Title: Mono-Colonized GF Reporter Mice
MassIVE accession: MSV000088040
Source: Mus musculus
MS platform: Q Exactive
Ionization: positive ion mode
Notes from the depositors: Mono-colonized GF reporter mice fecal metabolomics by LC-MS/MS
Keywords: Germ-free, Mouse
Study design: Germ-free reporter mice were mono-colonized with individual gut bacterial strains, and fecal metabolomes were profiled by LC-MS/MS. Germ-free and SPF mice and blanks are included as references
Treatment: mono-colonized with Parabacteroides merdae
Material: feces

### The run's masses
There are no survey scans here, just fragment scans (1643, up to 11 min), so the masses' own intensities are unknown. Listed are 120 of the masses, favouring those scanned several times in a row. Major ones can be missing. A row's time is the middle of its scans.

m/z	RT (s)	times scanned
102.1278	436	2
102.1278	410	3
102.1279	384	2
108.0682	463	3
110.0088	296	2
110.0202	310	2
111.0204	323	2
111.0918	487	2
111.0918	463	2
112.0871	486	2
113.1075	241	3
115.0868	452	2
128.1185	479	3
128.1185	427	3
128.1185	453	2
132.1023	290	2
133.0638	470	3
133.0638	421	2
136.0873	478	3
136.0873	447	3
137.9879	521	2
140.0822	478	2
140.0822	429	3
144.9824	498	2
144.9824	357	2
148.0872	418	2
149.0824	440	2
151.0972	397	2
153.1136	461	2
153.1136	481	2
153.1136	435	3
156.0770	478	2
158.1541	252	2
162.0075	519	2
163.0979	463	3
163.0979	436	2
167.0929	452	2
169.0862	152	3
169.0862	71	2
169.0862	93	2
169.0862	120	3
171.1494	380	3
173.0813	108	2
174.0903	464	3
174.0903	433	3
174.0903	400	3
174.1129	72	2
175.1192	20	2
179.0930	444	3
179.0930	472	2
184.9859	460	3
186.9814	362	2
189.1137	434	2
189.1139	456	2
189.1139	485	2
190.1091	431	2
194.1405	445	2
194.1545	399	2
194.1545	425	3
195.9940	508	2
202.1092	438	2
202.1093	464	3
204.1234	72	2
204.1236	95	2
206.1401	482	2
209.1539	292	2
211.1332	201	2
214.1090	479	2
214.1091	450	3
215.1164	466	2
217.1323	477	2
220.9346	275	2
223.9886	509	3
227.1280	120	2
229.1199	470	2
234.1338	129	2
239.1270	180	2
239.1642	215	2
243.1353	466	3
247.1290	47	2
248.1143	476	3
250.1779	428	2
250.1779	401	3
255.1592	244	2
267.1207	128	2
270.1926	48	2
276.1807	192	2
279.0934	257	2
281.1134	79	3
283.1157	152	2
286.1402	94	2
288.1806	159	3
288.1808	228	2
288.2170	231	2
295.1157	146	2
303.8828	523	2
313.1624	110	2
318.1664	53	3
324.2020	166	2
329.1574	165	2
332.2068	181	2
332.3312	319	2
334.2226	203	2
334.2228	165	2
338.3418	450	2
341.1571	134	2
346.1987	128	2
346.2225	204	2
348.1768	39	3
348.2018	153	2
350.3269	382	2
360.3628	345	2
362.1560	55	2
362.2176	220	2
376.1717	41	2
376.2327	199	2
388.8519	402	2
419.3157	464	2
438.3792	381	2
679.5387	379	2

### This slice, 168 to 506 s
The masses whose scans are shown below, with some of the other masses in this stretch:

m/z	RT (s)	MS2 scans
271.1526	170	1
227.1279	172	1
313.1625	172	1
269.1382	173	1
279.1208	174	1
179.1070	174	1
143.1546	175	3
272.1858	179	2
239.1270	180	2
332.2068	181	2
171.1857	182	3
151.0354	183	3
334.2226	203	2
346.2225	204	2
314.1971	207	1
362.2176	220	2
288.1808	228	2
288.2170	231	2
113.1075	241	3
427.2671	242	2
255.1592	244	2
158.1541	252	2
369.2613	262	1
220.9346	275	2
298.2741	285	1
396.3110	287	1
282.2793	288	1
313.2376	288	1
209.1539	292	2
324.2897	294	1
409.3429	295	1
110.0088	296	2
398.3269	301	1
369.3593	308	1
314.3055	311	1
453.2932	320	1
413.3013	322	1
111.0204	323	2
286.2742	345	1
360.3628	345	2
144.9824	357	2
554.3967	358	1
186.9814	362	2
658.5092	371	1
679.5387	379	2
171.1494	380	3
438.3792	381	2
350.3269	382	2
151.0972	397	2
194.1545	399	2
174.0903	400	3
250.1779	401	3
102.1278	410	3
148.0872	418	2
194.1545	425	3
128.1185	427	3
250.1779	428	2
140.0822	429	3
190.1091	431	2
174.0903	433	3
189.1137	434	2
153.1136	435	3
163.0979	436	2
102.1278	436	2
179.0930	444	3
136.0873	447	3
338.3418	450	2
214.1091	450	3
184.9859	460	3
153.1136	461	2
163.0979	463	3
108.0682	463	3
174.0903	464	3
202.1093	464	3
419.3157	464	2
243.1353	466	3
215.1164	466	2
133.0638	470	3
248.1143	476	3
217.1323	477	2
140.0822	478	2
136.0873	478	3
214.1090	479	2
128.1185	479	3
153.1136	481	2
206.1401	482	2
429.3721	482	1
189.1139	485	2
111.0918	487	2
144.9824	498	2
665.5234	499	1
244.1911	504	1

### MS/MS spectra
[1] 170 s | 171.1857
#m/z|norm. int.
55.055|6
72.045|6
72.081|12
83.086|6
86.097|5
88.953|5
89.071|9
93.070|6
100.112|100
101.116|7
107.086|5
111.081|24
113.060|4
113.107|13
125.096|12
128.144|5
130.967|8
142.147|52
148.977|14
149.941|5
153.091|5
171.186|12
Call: Likely formula C10H22N2 ([M+H]+, ion C10H23N2+).
Peaks:
- 55.055 C4H7+
- 72.081 C4H10N+ (C6H13N lost)
- 83.086 C6H11+ (C4H12N2 lost)
- 86.097 C5H12N+ (C5H11N lost)
- 93.070 C7H9+
- 100.112 C6H14N+ (C4H9N lost)
- 113.107 C6H13N2+ (C4H10 lost)
- 128.144 C8H18N+ (C2H5N lost)
- 171.186 C10H23N2+ (precursor)

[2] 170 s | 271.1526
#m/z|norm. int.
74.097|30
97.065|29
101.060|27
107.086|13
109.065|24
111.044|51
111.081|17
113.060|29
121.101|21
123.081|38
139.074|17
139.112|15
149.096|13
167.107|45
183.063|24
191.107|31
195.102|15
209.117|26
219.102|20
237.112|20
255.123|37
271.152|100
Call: Low-mass fragments fit 149.096 C10H13O+, 139.112 C9H15O+, 123.081 C8H11O+, 121.101 C9H13+, 113.060 C6H9O2+, 111.081 C7H11O+, 111.044 C6H7O2+, 109.065 C7H9O+, 107.086 C8H11+, 101.060 C5H9O2+, 97.065 C6H9O+, 74.097 C4H12N+.

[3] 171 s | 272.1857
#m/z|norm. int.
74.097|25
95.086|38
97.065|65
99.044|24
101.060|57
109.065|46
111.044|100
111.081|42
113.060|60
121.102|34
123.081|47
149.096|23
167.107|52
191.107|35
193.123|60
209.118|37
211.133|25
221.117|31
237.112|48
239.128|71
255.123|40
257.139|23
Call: Best ion formula, uncertain: C14H26NO4+. Another ion of the same compound would help confirm this.
Peaks:
- 74.097 C4H12N+
- 95.086 C7H11+
- 97.065 C6H9O+
- 99.044 C5H7O2+
- 101.060 C5H9O2+
- 109.065 C7H9O+
- 111.044 C6H7O2+
- 111.081 C7H11O+
- 113.060 C6H9O2+
- 121.102 C9H13+
- 123.081 C8H11O+
- 149.096 C10H13O+
- 167.107 C10H15O2+
- 191.107 C12H15O2+
- 193.123 C12H17O2+
- 209.118 C12H17O3+
- 211.133 C12H19O3+ (C2H7NO lost)

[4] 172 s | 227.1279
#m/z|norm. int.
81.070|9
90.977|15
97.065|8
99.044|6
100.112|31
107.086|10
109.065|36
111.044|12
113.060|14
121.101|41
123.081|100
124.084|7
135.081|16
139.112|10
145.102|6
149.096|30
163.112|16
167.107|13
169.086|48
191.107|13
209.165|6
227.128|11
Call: Likely formula C12H18O4 ([M+H]+, ion C12H19O4+).
Peaks:
- 81.070 C6H9+
- 97.065 C6H9O+
- 99.044 C5H7O2+
- 107.086 C8H11+
- 109.065 C7H9O+
- 111.044 C6H7O2+
- 113.060 C6H9O2+
- 121.101 C9H13+
- 123.081 C8H11O+
- 135.081 C9H11O+ (C3H8O3 lost)
- 139.112 C9H15O+ (C3H4O3 lost)
- 145.102 C11H13+
- 149.096 C10H13O+ (C2H6O3 lost)
- 163.112 C11H15O+ (CH2O2 + H2O lost)
- 167.107 C10H15O2+ (C2H4O2 lost)
- 169.086 C9H13O3+ (C3H6O lost)
- 191.107 C12H15O2+ (2 H2O lost)
- 227.128 C12H19O4+ (precursor)

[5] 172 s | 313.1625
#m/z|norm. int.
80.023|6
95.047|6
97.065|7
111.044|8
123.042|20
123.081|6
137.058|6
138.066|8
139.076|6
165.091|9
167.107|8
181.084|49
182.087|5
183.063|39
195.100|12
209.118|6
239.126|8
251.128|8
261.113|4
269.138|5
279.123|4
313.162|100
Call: Best ion formula, uncertain: C14H26NaO6+.
Peaks:
- 95.047 C4H8NaO+
- 97.065 C6H9O+
- 111.044 C6H7O2+
- 123.042 C5H8NaO2+
- 123.081 C8H11O+
- 137.058 C6H10NaO2+
- 139.076 C8H11O2+
- 165.091 C10H13O2+
- 167.107 C10H15O2+
- 181.084 C8H14NaO3+
- 183.063 C7H12NaO4+
- 195.100 C9H16NaO3+
- 209.118 C12H17O3+
- 239.126 C11H20NaO4+ (C3H6O2 lost)
- 313.162 C14H26NaO6+ (precursor)

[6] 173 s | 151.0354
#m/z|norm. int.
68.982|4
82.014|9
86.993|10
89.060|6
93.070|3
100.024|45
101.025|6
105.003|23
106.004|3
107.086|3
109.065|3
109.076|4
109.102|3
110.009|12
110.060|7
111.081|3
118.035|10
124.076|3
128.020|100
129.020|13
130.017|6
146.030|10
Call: Reads as magnesium adduct ion (MgC5H7N2O2+).

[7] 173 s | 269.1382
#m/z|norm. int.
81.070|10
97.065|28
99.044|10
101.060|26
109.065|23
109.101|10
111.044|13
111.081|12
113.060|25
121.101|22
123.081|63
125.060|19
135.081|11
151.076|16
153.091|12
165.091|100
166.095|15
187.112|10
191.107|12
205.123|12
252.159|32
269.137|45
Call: Ion formula C14H21O5+; adduct and structure open. A better scan would help confirm this.
Peaks:
- 81.070 C6H9+
- 97.065 C6H9O+
- 99.044 C5H7O2+
- 101.060 C5H9O2+
- 109.065 C7H9O+
- 109.101 C8H13+
- 111.044 C6H7O2+
- 111.081 C7H11O+
- 113.060 C6H9O2+
- 121.101 C9H13+
- 123.081 C8H11O+
- 125.060 C7H9O2+
- 135.081 C9H11O+
- 151.076 C9H11O2+
- 153.091 C9H13O2+
- 165.091 C10H13O2+
- 187.112 C13H15O+
- 191.107 C12H15O2+ (C2H6O3 lost)
- 205.123 C13H17O2+ (CH2O2 + H2O lost)
- 269.137 C14H21O5+ (precursor)

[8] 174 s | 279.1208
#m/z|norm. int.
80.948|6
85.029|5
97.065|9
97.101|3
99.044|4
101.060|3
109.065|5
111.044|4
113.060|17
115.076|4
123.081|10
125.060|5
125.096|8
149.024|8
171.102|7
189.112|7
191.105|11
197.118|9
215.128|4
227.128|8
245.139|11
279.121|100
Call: Ion formula C13H20NaO5+; adduct and structure open. Another ion of the same compound would help confirm this.
Peaks:
- 85.029 C4H5O2+
- 97.065 C6H9O+
- 97.101 C7H13+
- 99.044 C5H7O2+
- 101.060 C5H9O2+
- 109.065 C7H9O+
- 111.044 C6H7O2+
- 113.060 C6H9O2+
- 115.076 C6H11O2+
- 123.081 C8H11O+
- 125.060 C7H9O2+
- 125.096 C8H13O+
- 149.024 C8H5O3+
- 171.102 C9H15O3+
- 189.112 C9H17O4+ (C4H3NaO lost)
- 191.105 C10H16NaO2+ (C3H4O3 lost)
- 197.118 C11H17O3+ (C2H3NaO2 lost)
- 215.128 C11H19O4+ (C2HNaO lost)
- 227.128 C12H19O4+ (CHNaO lost)
- 279.121 C13H20NaO5+ (precursor)

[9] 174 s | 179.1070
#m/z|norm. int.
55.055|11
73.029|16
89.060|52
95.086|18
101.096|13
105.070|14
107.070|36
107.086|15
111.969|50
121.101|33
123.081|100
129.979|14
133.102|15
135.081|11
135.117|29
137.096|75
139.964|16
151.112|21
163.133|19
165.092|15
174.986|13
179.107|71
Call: Likely formula C11H14O2 ([M+H]+, ion C11H15O2+).
Peaks:
- 55.055 C4H7+
- 73.029 C3H5O2+
- 95.086 C7H11+ (C4H4O2 lost)
- 105.070 C8H9+ (C3H6O2 lost)
- 107.086 C8H11+ (C3H4O2 lost)
- 121.101 C9H13+ (C2H2O2 lost)
- 123.081 C8H11O+ (C3H4O lost)
- 133.102 C10H13+ (CH2O2 lost)
- 135.081 C9H11O+ (C2H4O lost)
- 135.117 C10H15+ (CO2 lost)
- 137.096 C9H13O+ (C2H2O lost)
- 151.112 C10H15O+ (CO lost)
- 165.092 C10H13O2+ (CH2 lost)
- 179.107 C11H15O2+ (precursor)

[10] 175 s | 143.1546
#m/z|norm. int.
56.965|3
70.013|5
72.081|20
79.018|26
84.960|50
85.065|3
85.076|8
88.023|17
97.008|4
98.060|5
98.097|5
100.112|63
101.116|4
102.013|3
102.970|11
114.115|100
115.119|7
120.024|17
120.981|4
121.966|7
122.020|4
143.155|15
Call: Likely formula C8H18N2 ([M+H]+, ion C8H19N2+).
Peaks:
- 72.081 C4H10N+ (C4H9N lost)
- 85.076 C4H9N2+ (C4H10 lost)
- 98.097 C6H12N+ (C2H7N lost)
- 100.112 C6H14N+ (C2H5N lost)
- 143.155 C8H19N2+ (precursor)

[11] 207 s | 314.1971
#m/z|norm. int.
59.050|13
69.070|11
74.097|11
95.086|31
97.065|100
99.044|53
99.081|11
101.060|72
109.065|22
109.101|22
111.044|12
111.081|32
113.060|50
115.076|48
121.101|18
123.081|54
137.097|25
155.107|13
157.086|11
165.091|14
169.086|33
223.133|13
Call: Likely formula C16H24O5 ([M+NH4]+, ion C16H28NO5+).
Peaks:
- 59.050 C3H7O+
- 69.070 C5H9+
- 95.086 C7H11+
- 97.065 C6H9O+
- 99.044 C5H7O2+
- 99.081 C6H11O+
- 101.060 C5H9O2+
- 109.065 C7H9O+
- 109.101 C8H13+
- 111.044 C6H7O2+
- 111.081 C7H11O+
- 113.060 C6H9O2+
- 115.076 C6H11O2+
- 121.101 C9H13+
- 123.081 C8H11O+
- 137.097 C9H13O+
- 155.107 C9H15O2+
- 157.086 C8H13O3+
- 165.091 C10H13O2+
- 169.086 C9H13O3+
- 223.133 C13H19O3+ (C3H9NO2 lost)

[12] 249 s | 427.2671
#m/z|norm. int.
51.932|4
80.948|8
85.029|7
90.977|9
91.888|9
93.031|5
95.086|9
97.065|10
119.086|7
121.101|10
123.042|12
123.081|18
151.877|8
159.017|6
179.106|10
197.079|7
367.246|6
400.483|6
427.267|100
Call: Likely formula C21H40O7 ([M+Na]+, ion C21H40NaO7+). Class: Fatty Acyls. Another ion of the same compound would help confirm this.
Peaks:
- 85.029 C4H5O2+
- 93.031 C4H6NaO+
- 95.086 C7H11+
- 97.065 C6H9O+
- 119.086 C9H11+
- 121.101 C9H13+
- 123.042 C5H8NaO2+
- 123.081 C8H11O+
- 179.106 C11H15O2+
- 197.079 C8H14NaO4+
- 367.246 C19H36NaO5+ (C2H4O2 lost)
- 427.267 C21H40NaO7+ (precursor)

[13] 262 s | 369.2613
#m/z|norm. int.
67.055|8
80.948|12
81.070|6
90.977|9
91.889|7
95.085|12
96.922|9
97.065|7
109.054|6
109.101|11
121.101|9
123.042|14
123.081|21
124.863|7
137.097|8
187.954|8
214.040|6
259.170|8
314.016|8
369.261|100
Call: Likely formula C19H38O5 ([M+Na]+, ion C19H38NaO5+). Class: Fatty Acyls. Another ion of the same compound would help confirm this.
Peaks:
- 67.055 C5H7+
- 81.070 C6H9+
- 95.085 C7H11+
- 97.065 C6H9O+
- 109.101 C8H13+
- 121.101 C9H13+
- 123.042 C5H8NaO2+
- 123.081 C8H11O+
- 137.097 C9H13O+
- 369.261 C19H38NaO5+ (precursor)

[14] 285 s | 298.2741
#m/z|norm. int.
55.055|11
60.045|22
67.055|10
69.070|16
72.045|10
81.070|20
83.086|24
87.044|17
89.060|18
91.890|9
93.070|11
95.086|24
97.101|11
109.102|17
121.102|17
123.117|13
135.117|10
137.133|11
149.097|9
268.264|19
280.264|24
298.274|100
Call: Likely formula C18H35NO2 ([M+H]+, ion C18H36NO2+).
Peaks:
- 55.055 C4H7+
- 60.045 C2H6NO+
- 67.055 C5H7+
- 69.070 C5H9+
- 72.045 C3H6NO+
- 81.070 C6H9+
- 83.086 C6H11+
- 87.044 C4H7O2+
- 93.070 C7H9+
- 95.086 C7H11+
- 97.101 C7H13+
- 109.102 C8H13+
- 121.102 C9H13+
- 123.117 C9H15+
- 135.117 C10H15+
- 137.133 C10H17+
- 149.097 C10H13O+
- 268.264 C17H34NO+ (CH2O lost)
- 280.264 C18H34NO+ (H2O lost)
- 298.274 C18H36NO2+ (precursor)

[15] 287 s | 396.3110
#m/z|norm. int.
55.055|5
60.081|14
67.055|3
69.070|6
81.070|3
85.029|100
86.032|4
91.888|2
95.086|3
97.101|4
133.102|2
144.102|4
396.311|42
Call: Ion formula C23H42NO4+; adduct and structure open. Class: Fatty Acyls.
Peaks:
- 55.055 C4H7+
- 60.081 C3H10N+
- 69.070 C5H9+
- 85.029 C4H5O2+
- 396.311 C23H42NO4+ (precursor)

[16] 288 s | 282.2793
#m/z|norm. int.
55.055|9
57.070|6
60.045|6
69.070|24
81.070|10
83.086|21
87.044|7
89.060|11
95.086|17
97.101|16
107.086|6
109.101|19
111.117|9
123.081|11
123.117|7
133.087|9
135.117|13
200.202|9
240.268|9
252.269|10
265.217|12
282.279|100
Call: Ion formula C18H36NO+; adduct and structure open.
Peaks:
- 55.055 C4H7+
- 57.070 C4H9+
- 60.045 C2H6NO+
- 69.070 C5H9+
- 81.070 C6H9+
- 83.086 C6H11+
- 95.086 C7H11+
- 97.101 C7H13+
- 107.086 C8H11+
- 109.101 C8H13+
- 111.117 C8H15+
- 123.081 C8H11O+
- 123.117 C9H15+
- 135.117 C10H15+
- 200.202 C12H26NO+ (C6H10 lost)
- 240.268 C16H34N+ (C2H2O lost)
- 252.269 C17H34N+ (CH2O lost)
- 282.279 C18H36NO+ (precursor)

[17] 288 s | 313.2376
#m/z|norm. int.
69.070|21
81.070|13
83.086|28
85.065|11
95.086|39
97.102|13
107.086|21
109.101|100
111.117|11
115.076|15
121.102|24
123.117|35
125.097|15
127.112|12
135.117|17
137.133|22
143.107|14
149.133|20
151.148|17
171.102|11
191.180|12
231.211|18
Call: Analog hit: FA 16:1 | [M+H]+ | delta +58.0055 | +C2H2O2. Ion C18H33O4+, neutral C18H32O4. The link is tentative.
Peaks:
- 69.070 C5H9+
- 81.070 C6H9+
- 83.086 C6H11+
- 85.065 C5H9O+
- 95.086 C7H11+
- 97.102 C7H13+
- 107.086 C8H11+
- 109.101 C8H13+
- 111.117 C8H15+
- 115.076 C6H11O2+
- 121.102 C9H13+
- 123.117 C9H15+
- 125.097 C8H13O+
- 127.112 C8H15O+
- 135.117 C10H15+
- 137.133 C10H17+
- 143.107 C8H15O2+
- 149.133 C11H17+
- 151.148 C11H19+
- 171.102 C9H15O3+

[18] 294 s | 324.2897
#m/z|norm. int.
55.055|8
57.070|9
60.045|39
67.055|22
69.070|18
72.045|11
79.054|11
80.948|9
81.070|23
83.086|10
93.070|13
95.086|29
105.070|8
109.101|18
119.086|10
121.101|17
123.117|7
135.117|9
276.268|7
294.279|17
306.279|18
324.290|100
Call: Ion formula C20H38NO2+; adduct and structure open.
Structure candidates for C20H37NO2 [M+H]+, most likely first:
- 2-amino-1-hydroxyicosa-11,14-dien-3-one, CCCCCC=CCC=CCCCCCCCC(=O)C(N)CO: 16%
- something else: 84%
Peaks:
- 55.055 C4H7+
- 57.070 C4H9+
- 60.045 C2H6NO+
- 67.055 C5H7+
- 69.070 C5H9+
- 72.045 C3H6NO+
- 79.054 C6H7+
- 81.070 C6H9+
- 83.086 C6H11+
- 93.070 C7H9+
- 95.086 C7H11+
- 105.070 C8H9+
- 109.101 C8H13+
- 119.086 C9H11+
- 121.101 C9H13+
- 123.117 C9H15+
- 135.117 C10H15+
- 276.268 C19H34N+ (CH4O2 lost)
- 294.279 C19H36NO+ (CH2O lost)
- 306.279 C20H36NO+ (H2O lost)
- 324.290 C20H38NO2+ (precursor)

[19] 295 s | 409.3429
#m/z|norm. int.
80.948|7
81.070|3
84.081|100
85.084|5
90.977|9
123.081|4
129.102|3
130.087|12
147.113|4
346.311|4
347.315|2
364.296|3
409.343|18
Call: Likely formula C24H44N2O3 ([M+H]+, ion C24H45N2O3+). Class: Carboxylic acids and derivatives.
Peaks:
- 84.081 C5H10N+
- 130.087 C6H12NO2+
- 147.113 C6H15N2O2+
- 346.311 C23H40NO+ (CH5NO2 lost)
- 409.343 C24H45N2O3+ (precursor)

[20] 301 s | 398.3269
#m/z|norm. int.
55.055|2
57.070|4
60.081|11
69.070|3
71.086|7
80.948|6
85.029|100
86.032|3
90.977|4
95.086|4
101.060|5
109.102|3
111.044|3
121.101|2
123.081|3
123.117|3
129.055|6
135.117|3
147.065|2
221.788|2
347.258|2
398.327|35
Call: Fragments are those of a acylcarnitine. Mass fits CAR 16:1, C23H43NO4, as [M+H]+.
Peaks:
- 60.081 C3H10N+
- 71.086 C5H11+
- 85.029 C4H5O2+
- 101.060 C5H9O2+
- 129.055 C6H9O3+
- 398.327 C23H44NO4+ (precursor)

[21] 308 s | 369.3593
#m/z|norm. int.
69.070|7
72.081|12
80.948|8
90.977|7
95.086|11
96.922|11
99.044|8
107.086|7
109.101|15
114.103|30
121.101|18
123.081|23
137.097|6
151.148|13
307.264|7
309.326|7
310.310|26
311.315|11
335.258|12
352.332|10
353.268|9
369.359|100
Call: Likely formula C21H44N4O ([M+H]+, ion C21H45N4O+).
Peaks:
- 69.070 C5H9+
- 72.081 C4H10N+
- 95.086 C7H11+
- 107.086 C8H11+
- 109.101 C8H13+
- 114.103 C5H12N3+
- 121.101 C9H13+
- 123.081 C8H11O+
- 137.097 C9H13O+
- 151.148 C11H19+
- 309.326 C20H41N2+ (CH4N2O lost)
- 310.310 C20H40NO+ (CH5N3 lost)
- 352.332 C21H42N3O+ (NH3 lost)
- 369.359 C21H45N4O+ (precursor)

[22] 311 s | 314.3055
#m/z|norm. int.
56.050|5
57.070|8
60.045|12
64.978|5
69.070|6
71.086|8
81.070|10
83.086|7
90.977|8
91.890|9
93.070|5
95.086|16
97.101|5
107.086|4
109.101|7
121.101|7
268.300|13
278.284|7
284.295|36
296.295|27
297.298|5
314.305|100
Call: Ion formula C19H40NO2+; adduct and structure open.
Structure candidates for C19H39NO2 [M+H]+, most likely first:
- 2-amino-1-hydroxynonadecan-3-one, CCCCCCCCCCCCCCCCC(=O)C(N)CO: 10%
- something else: 90%
Peaks:
- 56.050 C3H6N+
- 57.070 C4H9+
- 60.045 C2H6NO+
- 69.070 C5H9+
- 71.086 C5H11+
- 81.070 C6H9+
- 83.086 C6H11+
- 93.070 C7H9+
- 95.086 C7H11+
- 97.101 C7H13+
- 107.086 C8H11+
- 109.101 C8H13+
- 121.101 C9H13+
- 268.300 C18H38N+ (CH2O2 lost)
- 278.284 C19H36N+ (2 H2O lost)
- 284.295 C18H38NO+ (CH2O lost)
- 296.295 C19H38NO+ (H2O lost)
- 314.305 C19H40NO2+ (precursor)

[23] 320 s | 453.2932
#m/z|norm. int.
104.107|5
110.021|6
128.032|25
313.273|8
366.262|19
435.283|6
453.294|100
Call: Likely formula C22H42N2O6 ([M+Na]+, ion C22H42N2NaO6+).
Structure candidates for C22H42N2O6 [M+Na]+, most likely first:
- N-3-hydroxy-13-methyl-hexadecanoyl glycyl-serine, CC(C)CCCCCCCCCCCC(O)CC(=O)NCC(=O)NC(CO)C(=O)O: 9%
- CCCCCCCCCCCCCCCC(=O)NC(CO)C(=O)NC(CO)C(=O)O (in silico): 4%
- something else: 87%
Peaks:
- 104.107 C5H14NO+
- 110.021 C3H5NNaO2+
- 128.032 C3H7NNaO3+
- 313.273 C19H37O3+
- 366.262 C19H37NNaO4+ (C3H5NO2 lost)
- 435.283 C22H40N2NaO5+ (H2O lost)
- 453.294 C22H42N2NaO6+ (precursor)

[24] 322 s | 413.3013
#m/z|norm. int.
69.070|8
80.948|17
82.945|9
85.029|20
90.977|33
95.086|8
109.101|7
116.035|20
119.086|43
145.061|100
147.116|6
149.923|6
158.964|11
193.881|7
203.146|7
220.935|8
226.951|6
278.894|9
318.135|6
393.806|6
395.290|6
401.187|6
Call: Ion formula C22H41N2O5+; adduct and structure open. Another ion of the same compound would help confirm this.
Peaks:
- 69.070 C5H9+
- 85.029 C4H5O2+
- 95.086 C7H11+
- 109.101 C8H13+
- 116.035 C4H6NO3+
- 119.086 C9H11+
- 145.061 C5H9N2O3+
- 147.116 C11H15+
- 395.290 C22H39N2O4+ (H2O lost)

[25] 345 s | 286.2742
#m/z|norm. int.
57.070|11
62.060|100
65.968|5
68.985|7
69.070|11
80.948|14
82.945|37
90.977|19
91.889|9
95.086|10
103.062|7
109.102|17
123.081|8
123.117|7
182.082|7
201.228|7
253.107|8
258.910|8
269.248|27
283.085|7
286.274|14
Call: Lipid: NAE 15:0 (C17H35NO2, [M+H]+).
Peaks:
- 57.070 C4H9+
- 62.060 C2H8NO+
- 69.070 C5H9+
- 95.086 C7H11+
- 109.102 C8H13+
- 123.081 C8H11O+
- 123.117 C9H15+
- 269.248 C17H33O2+ (NH3 lost)
- 286.274 C17H36NO2+ (precursor)

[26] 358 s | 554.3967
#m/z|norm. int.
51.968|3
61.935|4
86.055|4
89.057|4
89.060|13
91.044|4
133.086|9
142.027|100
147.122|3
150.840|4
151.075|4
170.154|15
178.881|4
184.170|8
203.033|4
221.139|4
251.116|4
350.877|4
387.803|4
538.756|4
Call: Low-mass fragments fit 170.154 C10H20NO+, 133.086 C6H13O3+, 89.060 C4H9O2+.

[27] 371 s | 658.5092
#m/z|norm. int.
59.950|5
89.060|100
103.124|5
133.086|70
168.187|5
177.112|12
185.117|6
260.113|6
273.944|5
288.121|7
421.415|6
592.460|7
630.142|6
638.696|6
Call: Likely formula C33H68O11 ([M+NH4]+, ion C33H72NO11+). Class: Organooxygen compounds.
Peaks:
- 89.060 C4H9O2+
- 133.086 C6H13O3+
- 177.112 C8H17O4+
- 185.117 C10H17O3+
- 260.113 C11H18NO6+

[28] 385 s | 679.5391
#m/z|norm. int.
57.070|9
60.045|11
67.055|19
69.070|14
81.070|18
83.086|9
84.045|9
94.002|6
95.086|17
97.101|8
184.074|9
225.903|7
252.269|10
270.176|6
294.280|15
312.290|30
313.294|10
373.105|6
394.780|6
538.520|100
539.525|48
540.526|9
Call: Ion formula C36H76N2O7P+; adduct and structure open. Class: Organic phosphoric acids and derivatives.
Peaks:
- 57.070 C4H9+
- 60.045 C2H6NO+
- 67.055 C5H7+
- 69.070 C5H9+
- 81.070 C6H9+
- 83.086 C6H11+
- 84.045 C4H6NO+
- 95.086 C7H11+
- 97.101 C7H13+
- 184.074 C5H15NO4P+
- 252.269 C17H34N+
- 294.280 C19H36NO+
- 312.290 C19H38NO2+
- 538.520 C34H68NO3+

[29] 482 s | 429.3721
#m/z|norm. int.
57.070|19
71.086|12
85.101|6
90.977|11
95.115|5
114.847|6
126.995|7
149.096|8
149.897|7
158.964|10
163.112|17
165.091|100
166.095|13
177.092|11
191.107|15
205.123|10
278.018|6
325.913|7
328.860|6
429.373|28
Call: Ion formula C29H49O2+; adduct and structure open. Class: Prenol lipids.
Structure candidates for C29H48O2 [M+H]+, most likely first:
- Cc1c(C)c2c(c(C)c1O)CCC(C)(C=CCC(C)CCCC(C)CCCC(C)C)O2: 26%
- something else: 74%
Peaks:
- 57.070 C4H9+
- 71.086 C5H11+
- 85.101 C6H13+
- 149.096 C10H13O+
- 163.112 C11H15O+
- 165.091 C10H13O2+
- 177.092 C11H13O2+
- 191.107 C12H15O2+
- 205.123 C13H17O2+
- 429.373 C29H49O2+ (precursor)

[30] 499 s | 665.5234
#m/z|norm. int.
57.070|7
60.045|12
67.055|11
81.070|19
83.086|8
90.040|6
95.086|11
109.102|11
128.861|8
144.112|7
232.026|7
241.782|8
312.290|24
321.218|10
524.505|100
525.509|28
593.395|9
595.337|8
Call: Likely formula C35H73N2O7P ([M+H]+, ion C35H74N2O7P+). Class: Organic phosphoric acids and derivatives.
Peaks:
- 57.070 C4H9+
- 60.045 C2H6NO+
- 67.055 C5H7+
- 81.070 C6H9+
- 83.086 C6H11+
- 95.086 C7H11+
- 109.102 C8H13+
- 312.290 C19H38NO2+
- 321.218 C18H29N2O3+
- 524.505 C33H66NO3+

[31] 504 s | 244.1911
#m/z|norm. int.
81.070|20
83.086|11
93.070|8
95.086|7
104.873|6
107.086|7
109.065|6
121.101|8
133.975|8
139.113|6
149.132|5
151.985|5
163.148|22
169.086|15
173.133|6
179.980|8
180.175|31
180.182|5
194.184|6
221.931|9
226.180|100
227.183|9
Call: Tentative: N-Undecanoylglycine (C13H25NO3, [M+H]+), CCCCCCCCCCC(=O)NCC(=O)O, or a close isomer. Chain, branch and double-bond positions are not determined. Belongs to Organic acids and derivatives / Carboxylic acids and derivatives.
Peaks:
- 81.070 C6H9+
- 83.086 C6H11+
- 95.086 C7H11+
- 107.086 C8H11+
- 121.101 C9H13+
- 163.148 C12H19+
- 173.133 C13H17+
- 180.175 C12H22N+ (CH2O2 + H2O lost)
- 226.180 C13H24NO2+ (H2O lost)

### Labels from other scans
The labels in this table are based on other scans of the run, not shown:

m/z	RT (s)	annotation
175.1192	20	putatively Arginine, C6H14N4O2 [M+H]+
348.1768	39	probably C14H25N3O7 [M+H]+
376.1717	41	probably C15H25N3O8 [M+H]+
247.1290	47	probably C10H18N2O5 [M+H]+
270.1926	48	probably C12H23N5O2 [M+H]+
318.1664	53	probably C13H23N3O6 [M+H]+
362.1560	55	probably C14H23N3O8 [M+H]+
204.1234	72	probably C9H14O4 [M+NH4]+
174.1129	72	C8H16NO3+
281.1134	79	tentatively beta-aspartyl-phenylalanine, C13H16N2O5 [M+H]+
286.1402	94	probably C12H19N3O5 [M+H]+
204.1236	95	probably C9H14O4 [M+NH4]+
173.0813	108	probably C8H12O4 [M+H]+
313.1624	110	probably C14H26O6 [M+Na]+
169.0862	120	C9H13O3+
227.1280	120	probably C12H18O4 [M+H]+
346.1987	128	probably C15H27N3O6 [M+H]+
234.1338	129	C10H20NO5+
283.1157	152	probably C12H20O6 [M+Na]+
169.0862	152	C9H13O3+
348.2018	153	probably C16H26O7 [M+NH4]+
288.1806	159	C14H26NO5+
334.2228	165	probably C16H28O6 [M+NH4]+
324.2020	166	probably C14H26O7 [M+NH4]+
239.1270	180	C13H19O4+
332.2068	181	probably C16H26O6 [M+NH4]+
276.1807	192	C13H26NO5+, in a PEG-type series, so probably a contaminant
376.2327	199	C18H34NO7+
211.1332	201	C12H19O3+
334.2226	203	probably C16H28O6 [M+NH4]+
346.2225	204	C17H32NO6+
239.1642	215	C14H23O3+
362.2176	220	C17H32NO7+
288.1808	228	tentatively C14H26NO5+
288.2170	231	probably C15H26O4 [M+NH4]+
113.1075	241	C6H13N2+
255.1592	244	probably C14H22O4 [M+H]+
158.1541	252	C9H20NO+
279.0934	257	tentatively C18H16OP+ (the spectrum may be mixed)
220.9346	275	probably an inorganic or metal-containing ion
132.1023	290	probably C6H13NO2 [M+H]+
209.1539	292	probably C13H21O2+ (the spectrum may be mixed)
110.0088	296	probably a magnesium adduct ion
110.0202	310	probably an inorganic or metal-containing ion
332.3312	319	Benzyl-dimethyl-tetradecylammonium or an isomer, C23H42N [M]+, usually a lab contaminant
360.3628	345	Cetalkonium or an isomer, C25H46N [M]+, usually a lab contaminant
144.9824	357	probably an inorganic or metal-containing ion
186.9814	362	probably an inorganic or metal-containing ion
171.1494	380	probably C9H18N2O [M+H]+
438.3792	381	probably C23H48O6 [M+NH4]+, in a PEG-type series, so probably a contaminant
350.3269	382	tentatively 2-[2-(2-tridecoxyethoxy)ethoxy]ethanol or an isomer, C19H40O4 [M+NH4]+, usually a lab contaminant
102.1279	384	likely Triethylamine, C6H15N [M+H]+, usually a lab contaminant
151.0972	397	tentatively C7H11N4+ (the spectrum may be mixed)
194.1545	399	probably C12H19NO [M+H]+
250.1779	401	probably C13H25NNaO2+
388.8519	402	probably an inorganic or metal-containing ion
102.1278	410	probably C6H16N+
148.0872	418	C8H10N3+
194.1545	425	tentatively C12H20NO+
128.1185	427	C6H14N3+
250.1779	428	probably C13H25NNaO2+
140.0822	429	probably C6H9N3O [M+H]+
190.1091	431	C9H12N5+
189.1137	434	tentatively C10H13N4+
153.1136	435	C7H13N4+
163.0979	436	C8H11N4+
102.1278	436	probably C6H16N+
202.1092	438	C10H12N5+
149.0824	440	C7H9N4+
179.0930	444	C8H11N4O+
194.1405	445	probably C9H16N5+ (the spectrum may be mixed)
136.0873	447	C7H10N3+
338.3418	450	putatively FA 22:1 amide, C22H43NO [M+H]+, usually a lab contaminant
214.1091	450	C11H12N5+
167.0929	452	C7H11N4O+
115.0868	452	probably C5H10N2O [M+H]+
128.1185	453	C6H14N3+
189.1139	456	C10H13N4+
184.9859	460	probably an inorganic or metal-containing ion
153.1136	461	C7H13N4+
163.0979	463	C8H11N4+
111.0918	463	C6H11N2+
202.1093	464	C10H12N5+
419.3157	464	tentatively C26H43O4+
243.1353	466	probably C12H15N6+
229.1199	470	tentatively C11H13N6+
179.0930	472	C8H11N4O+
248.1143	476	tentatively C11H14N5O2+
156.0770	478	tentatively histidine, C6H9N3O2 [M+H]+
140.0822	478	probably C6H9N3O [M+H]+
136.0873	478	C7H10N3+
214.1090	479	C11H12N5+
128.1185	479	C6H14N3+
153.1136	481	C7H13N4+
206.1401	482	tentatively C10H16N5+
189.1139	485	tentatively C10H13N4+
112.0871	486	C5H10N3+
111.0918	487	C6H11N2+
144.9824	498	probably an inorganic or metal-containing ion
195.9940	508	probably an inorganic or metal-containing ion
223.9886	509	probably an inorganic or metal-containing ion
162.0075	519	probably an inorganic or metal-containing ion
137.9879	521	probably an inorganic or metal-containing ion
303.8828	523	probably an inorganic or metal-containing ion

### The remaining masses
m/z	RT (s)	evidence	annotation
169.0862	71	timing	probably [M+H-H2O]+ of the molecule that gives 204.1234 (C9H14O4)
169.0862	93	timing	probably [M+H-H2O]+ of the molecule that gives 204.1236 (C9H14O4)
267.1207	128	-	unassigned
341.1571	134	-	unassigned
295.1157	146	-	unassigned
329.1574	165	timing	probably [M+Na]+ of the molecule that gives 324.2020 (C14H26O7)
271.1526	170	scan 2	unassigned
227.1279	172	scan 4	probably C12H18O4 [M+H]+
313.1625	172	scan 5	tentatively C14H26NaO6+
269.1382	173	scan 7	probably C14H21O5+
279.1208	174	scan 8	probably C13H20NaO5+
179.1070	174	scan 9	probably C11H14O2 [M+H]+
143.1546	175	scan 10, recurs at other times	probably C8H18N2 [M+H]+ (perhaps background, or a peak's tail)
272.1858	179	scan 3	tentatively C14H26NO4+
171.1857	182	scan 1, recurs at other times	probably C10H22N2 [M+H]+ (perhaps background, or a peak's tail)
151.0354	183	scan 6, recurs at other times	probably a magnesium adduct ion (perhaps background, or a peak's tail)
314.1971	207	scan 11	probably C16H24O5 [M+NH4]+
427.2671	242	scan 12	probably C21H40O7 [M+Na]+
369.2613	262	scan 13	probably C19H38O5 [M+Na]+
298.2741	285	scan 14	probably C18H35NO2 [M+H]+
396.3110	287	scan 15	C23H42NO4+
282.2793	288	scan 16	C18H36NO+
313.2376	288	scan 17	probably C18H32O4 [M+H]+
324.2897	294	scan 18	C20H38NO2+
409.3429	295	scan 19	probably C24H44N2O3 [M+H]+
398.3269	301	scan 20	CAR 16:1, C23H43NO4 [M+H]+
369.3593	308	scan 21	probably C21H44N4O [M+H]+
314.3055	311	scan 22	C19H40NO2+
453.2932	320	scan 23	probably C22H42N2O6 [M+Na]+
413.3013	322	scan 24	probably C22H41N2O5+
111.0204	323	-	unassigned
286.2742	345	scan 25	NAE 15:0, C17H35NO2 [M+H]+
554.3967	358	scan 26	unassigned
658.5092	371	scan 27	probably C33H68O11 [M+NH4]+
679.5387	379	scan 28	C36H76N2O7P+
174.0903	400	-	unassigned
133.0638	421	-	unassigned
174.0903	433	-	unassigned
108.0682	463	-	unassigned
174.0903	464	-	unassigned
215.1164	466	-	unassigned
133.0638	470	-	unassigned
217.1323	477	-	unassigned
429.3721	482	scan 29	C29H49O2+
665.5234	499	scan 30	probably C35H73N2O7P [M+H]+
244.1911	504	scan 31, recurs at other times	tentatively N-Undecanoylglycine or an isomer, C13H25NO3 [M+H]+ (perhaps background, or a peak's tail)

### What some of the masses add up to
- At 72 s, 2 masses probably come from one molecule, C9H14O4: 204.1234 [M+NH4]+ and 169.0862 [M+H-H2O]+.
- At 95 s, 2 masses probably come from one molecule, C9H14O4: 204.1236 [M+NH4]+ and 169.0862 [M+H-H2O]+.
- At 166 s, 2 masses probably come from one molecule, C14H26O7: 324.2020 [M+NH4]+ and 329.1574 [M+Na]+.